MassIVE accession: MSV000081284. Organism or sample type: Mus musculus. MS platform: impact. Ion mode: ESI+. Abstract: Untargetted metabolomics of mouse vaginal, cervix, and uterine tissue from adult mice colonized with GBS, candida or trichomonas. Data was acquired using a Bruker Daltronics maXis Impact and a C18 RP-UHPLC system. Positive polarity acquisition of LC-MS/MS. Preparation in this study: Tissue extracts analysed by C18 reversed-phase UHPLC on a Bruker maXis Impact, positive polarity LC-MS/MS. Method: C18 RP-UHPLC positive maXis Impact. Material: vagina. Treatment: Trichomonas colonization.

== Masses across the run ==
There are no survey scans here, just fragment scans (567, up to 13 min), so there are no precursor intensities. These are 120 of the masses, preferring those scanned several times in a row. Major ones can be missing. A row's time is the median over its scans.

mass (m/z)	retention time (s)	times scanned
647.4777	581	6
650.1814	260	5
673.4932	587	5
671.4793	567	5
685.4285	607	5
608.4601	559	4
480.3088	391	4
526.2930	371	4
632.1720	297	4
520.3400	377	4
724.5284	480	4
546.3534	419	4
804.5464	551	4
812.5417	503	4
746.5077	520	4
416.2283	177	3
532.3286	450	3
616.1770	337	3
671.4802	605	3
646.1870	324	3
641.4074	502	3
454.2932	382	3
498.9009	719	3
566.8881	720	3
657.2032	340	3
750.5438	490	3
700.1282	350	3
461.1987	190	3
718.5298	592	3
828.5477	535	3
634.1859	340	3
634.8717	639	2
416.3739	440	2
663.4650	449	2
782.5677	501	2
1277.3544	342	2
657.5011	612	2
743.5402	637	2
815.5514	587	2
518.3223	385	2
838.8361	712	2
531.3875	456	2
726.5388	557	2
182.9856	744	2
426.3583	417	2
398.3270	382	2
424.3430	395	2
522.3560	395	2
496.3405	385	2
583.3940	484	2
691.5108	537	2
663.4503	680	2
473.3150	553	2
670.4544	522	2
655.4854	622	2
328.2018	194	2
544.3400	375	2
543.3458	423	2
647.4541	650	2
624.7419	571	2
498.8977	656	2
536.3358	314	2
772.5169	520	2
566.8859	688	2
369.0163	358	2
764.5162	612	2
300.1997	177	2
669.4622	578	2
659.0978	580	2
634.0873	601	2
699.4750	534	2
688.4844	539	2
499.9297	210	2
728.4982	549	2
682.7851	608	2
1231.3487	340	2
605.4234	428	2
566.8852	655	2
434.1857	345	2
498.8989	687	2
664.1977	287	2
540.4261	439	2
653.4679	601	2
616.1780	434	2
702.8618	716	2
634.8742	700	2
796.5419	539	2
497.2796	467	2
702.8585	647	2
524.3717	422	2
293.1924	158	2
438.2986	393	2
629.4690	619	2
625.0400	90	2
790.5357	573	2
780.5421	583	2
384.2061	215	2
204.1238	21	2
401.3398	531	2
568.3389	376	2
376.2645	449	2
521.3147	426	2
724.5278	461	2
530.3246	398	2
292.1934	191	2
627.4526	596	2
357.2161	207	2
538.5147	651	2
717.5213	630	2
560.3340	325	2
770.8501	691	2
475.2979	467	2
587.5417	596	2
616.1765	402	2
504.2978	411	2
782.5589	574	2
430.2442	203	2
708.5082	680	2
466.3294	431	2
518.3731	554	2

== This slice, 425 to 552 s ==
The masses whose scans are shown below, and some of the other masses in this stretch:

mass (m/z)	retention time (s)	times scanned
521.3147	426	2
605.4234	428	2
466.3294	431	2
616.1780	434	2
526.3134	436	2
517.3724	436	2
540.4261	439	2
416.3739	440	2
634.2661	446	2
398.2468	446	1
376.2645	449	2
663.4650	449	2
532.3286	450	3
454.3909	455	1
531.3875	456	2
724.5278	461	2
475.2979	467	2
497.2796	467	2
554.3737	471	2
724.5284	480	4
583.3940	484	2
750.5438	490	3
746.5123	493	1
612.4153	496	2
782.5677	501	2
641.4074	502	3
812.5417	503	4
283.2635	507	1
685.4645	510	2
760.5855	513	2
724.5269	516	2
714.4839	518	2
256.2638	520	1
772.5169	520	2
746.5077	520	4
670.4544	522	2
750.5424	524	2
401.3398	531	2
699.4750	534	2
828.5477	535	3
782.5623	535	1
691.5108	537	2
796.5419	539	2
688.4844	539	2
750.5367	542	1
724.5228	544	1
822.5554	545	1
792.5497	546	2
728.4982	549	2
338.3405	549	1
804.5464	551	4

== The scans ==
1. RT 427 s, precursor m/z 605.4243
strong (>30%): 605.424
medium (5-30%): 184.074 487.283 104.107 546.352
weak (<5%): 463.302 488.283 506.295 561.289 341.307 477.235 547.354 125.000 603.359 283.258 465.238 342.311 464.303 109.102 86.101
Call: Neutral losses: C3H9N to 546.352. By mass alone: 109.102 C8H13+, 104.107 C5H14NO+.

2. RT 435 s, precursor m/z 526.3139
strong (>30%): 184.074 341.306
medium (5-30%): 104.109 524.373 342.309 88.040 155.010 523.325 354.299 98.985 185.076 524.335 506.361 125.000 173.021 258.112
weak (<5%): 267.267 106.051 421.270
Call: Tentatively the lipid LPS 18:0 (C24H48NO9P, [M+H]+). (p = 0.57).
Annotated peaks:
- 341.306 C21H41O3+
- 184.074 C5H15NO4P+
- 173.021 C3H10O6P+
- 125.000 C2H6O4P+
- 98.985 H4O4P+
- 88.040 C3H6NO2+

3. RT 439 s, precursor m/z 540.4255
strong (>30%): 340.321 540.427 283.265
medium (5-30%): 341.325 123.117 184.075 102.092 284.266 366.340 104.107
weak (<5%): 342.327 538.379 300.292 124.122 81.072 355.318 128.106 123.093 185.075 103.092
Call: Likely formula C31H57NO6 ([M+H]+, ion C31H58NO6+). (p = 0.80). Likely class: Fatty Acyls.
Chance of each structure for C31H57NO6 [M+H]+:
- CCCCCCCCCCCCCCCC(=O)OCCN1C(C)(C)CC(OC(=O)CCC(=O)O)CC1(C)C (in silico): 0.23
- not listed: 0.77
Annotated peaks:
- 540.427 C31H58NO6+ (precursor)
- 366.340 C23H44NO2+
- 340.321 C21H42NO2+
- 283.265 C18H35O2+
- 123.117 C9H15+
- 104.107 C5H14NO+
- 102.092 C5H12NO+

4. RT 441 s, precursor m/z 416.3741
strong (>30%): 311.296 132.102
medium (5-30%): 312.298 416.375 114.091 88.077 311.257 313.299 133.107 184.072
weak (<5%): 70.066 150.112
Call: [M+H]+ of C24H49NO4; a weak lead is CCCCCCCCCCCCCCCCCC(=O)OCCN(CCO)CCO or something close to it. (p = 0.61). Likely class: Fatty Acyls.
Annotated peaks:
- 416.375 C24H50NO4+ (precursor)
- 311.296 C20H39O2+
- 132.102 C6H14NO2+
- 114.091 C6H12NO+
- 70.066 C4H8N+

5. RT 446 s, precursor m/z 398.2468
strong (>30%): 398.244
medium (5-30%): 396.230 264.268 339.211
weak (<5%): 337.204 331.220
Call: Composition C26H33NNaO+; not identified further. This ion alone may not settle the call.

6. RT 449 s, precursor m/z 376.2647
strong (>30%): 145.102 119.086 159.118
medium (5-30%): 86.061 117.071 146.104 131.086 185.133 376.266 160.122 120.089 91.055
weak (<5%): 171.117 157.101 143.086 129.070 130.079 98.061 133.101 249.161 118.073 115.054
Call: Best ion formula, uncertain: C26H34NO+. (p = 0.58).
Annotated peaks:
- 376.266 C26H34NO+ (precursor)
- 185.133 C14H17+
- 171.117 C13H15+
- 159.118 C12H15+
- 145.102 C11H13+
- 131.086 C10H11+
- 119.086 C9H11+
- 117.071 C9H9+
- 91.055 C7H7+
- 86.061 C4H8NO+

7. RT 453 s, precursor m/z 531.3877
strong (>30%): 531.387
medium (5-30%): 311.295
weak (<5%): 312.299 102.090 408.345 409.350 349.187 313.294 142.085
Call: Likely formula C27H56O8 ([M+Na]+, ion C27H56NaO8+). This ion alone may not settle the call. (p = 0.71).
Annotated peaks:
- 531.387 C27H56NaO8+ (precursor)
- 311.295 C20H39O2+

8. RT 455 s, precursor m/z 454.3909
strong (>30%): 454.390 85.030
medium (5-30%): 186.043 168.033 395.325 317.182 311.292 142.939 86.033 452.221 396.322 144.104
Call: Composition C27H52NO4+; not identified further. This scan alone may not settle the call. (p = 0.97).
Annotated peaks:
- 454.390 C27H52NO4+ (precursor)
- 85.030 C4H5O2+

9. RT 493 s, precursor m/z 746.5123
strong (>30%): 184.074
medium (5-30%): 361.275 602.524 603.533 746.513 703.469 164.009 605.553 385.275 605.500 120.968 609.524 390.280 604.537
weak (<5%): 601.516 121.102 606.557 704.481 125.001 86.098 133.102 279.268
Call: Best ion formula, uncertain: C41H74NNaO7P+. (p = 0.59).
Annotated peaks:
- 746.513 C41H74NNaO7P+ (precursor)
- 703.469 C39H69NaO7P+
- 609.524 C39H70NaO3+
- 164.009 C2H8NNaO4P+
- 121.102 C9H13+

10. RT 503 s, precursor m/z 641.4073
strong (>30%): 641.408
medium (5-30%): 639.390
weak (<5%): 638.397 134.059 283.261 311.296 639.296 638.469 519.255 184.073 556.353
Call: Best ion formula, uncertain: C36H58NaO8+. This scan alone may not settle the call.

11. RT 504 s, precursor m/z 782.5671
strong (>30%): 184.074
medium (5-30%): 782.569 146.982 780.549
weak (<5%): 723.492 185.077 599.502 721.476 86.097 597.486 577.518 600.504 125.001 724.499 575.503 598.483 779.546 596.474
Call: Best ion formula, uncertain: C44H81NO8P+. (p = 0.70).
Annotated peaks:
- 782.569 C44H81NO8P+ (precursor)
- 184.074 C5H15NO4P+

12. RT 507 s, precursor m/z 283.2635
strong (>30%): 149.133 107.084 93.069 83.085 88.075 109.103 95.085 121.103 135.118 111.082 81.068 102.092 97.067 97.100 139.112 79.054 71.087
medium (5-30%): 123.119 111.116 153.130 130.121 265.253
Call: Likely formula C18H34O2 ([M+H]+, ion C18H35O2+). (p = 0.82).
Annotated peaks:
- 265.253 C18H33O+
- 149.133 C11H17+
- 139.112 C9H15O+
- 135.118 C10H15+
- 111.116 C8H15+
- 111.082 C7H11O+
- 109.103 C8H13+
- 95.085 C7H11+
- 93.069 C7H9+
- 83.085 C6H11+
- 79.054 C6H7+

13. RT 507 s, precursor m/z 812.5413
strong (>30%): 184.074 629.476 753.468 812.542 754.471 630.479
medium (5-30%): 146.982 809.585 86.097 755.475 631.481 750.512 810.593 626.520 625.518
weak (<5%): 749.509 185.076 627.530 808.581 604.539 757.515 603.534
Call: Best ion formula, uncertain: C42H80NNaO10P+. (p = 0.62).
Annotated peaks:
- 812.542 C42H80NNaO10P+ (precursor)
- 753.468 C39H71NaO10P+
- 626.520 C40H68NO4+
- 146.982 C2H5NaO4P+
- 86.097 C5H12N+

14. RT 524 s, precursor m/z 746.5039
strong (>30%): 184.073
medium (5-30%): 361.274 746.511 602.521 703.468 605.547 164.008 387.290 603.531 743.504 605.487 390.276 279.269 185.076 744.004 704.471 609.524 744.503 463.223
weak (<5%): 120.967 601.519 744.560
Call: Best ion formula, uncertain: C41H74NNaO7P+. (p = 0.59).
Annotated peaks:
- 746.511 C41H74NNaO7P+ (precursor)
- 703.468 C39H69NaO7P+
- 609.524 C39H70NaO3+
- 463.223 C23H37NaO6P+
- 164.008 C2H8NNaO4P+

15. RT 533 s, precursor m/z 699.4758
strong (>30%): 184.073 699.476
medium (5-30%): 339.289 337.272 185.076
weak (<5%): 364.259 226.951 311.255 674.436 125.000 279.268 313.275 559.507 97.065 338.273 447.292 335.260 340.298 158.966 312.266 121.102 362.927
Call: Best ion formula, uncertain: C37H68N2O8P+.
Annotated peaks:
- 699.476 C37H68N2O8P+ (precursor)
- 339.289 C21H39O3+
- 337.272 C16H37N2O5+
- 184.073 C5H15NO4P+

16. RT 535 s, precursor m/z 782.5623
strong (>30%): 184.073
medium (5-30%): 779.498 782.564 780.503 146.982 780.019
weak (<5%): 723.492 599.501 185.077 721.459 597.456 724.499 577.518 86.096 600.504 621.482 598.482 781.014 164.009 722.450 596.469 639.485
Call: Best ion formula, uncertain: C42H82NNaO8P+. (p = 0.64).
Annotated peaks:
- 782.564 C42H82NNaO8P+ (precursor)
- 146.982 C2H5NaO4P+

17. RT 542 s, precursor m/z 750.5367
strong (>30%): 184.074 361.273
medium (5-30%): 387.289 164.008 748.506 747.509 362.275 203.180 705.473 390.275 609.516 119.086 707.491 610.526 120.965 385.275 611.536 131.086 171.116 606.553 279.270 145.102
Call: Best ion formula, uncertain: C41H78NNaO7P+. This ion alone may not settle the call. (p = 0.80).
Annotated peaks:
- 610.526 C40H68NO3+
- 390.275 C18H42NNaO4P+
- 279.270 C19H35O+
- 203.180 C15H23+
- 164.008 C2H8NNaO4P+
- 145.102 C11H13+
- 131.086 C10H11+
- 119.086 C9H11+

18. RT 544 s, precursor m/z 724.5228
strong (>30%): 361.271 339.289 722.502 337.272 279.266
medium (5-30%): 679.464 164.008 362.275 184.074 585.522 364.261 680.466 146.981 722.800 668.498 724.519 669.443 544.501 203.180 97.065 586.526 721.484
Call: Best ion formula, uncertain: C39H76NNaO7P+. (p = 0.65).
Annotated peaks:
- 680.466 C36H68NNaO7P+
- 585.522 C37H70NaO3+
- 337.272 C19H38NaO3+
- 279.266 C17H36NaO+
- 203.180 C15H23+
- 97.065 C6H9O+

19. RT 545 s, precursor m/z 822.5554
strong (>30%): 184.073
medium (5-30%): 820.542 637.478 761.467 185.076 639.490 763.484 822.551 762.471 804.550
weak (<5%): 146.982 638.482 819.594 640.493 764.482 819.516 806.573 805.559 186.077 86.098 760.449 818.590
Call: Best ion formula, uncertain: C44H80NNaO9P+. The selected precursor is its M+2 isotope peak. (p = 0.74)

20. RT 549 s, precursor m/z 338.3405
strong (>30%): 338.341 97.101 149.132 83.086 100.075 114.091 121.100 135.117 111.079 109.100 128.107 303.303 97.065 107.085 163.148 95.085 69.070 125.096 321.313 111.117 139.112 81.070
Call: Likely formula C22H43NO ([M+H]+, ion C22H44NO+). (p = 0.96).
Annotated peaks:
- 338.341 C22H44NO+ (precursor)
- 139.112 C9H15O+
- 135.117 C10H15+
- 128.107 C7H14NO+
- 125.096 C8H13O+
- 114.091 C6H12NO+
- 111.117 C8H15+
- 100.075 C5H10NO+
- 97.101 C7H13+
- 97.065 C6H9O+
- 95.085 C7H11+
- 83.086 C6H11+
- 81.070 C6H9+
- 69.070 C5H9+

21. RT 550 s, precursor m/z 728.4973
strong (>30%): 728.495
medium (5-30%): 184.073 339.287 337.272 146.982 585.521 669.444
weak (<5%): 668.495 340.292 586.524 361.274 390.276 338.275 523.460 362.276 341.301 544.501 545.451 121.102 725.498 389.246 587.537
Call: By mass alone: 121.102 C9H13+.

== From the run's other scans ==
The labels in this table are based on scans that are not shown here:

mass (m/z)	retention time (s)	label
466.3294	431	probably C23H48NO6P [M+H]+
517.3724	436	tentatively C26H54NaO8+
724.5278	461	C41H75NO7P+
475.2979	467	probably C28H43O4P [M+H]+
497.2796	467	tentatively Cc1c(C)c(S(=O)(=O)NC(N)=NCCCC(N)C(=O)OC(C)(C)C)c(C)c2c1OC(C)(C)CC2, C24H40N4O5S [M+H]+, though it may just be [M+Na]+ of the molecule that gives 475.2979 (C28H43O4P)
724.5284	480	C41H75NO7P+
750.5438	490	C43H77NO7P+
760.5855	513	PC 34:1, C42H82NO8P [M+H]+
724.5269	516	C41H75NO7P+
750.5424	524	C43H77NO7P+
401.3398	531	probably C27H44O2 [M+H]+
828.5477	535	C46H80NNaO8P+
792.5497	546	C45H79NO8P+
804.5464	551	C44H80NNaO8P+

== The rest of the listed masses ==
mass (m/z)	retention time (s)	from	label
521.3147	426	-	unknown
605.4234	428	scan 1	unknown
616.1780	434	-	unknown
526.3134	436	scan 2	tentatively LPS 18:0, C24H48NO9P [M+H]+
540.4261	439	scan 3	probably C31H57NO6 [M+H]+
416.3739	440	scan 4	tentatively CCCCCCCCCCCCCCCCCC(=O)OCCN(CCO)CCO or an isomer, C24H49NO4 [M+H]+, usually a lab contaminant
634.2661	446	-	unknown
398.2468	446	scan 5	probably C26H33NNaO+
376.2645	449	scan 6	tentatively C26H34NO+
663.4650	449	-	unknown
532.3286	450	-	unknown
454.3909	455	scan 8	probably C27H52NO4+
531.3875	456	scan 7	probably C27H56O8 [M+Na]+
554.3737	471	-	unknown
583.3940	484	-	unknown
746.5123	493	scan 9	tentatively C41H74NNaO7P+
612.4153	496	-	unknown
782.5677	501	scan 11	tentatively C44H81NO8P+
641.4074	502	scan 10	tentatively C36H58NaO8+
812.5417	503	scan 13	tentatively C42H80NNaO10P+
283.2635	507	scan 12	probably C18H34O2 [M+H]+
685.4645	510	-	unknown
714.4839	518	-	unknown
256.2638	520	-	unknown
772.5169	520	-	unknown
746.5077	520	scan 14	tentatively C41H74NNaO7P+
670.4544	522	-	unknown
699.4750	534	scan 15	tentatively C37H68N2O8P+
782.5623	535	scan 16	tentatively C42H82NNaO8P+
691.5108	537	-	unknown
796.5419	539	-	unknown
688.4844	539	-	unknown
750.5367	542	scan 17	tentatively C41H78NNaO7P+
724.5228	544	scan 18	tentatively C39H76NNaO7P+
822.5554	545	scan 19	perhaps an isotope peak of C44H80NNaO9P+
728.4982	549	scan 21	unknown
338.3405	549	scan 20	probably C22H43NO [M+H]+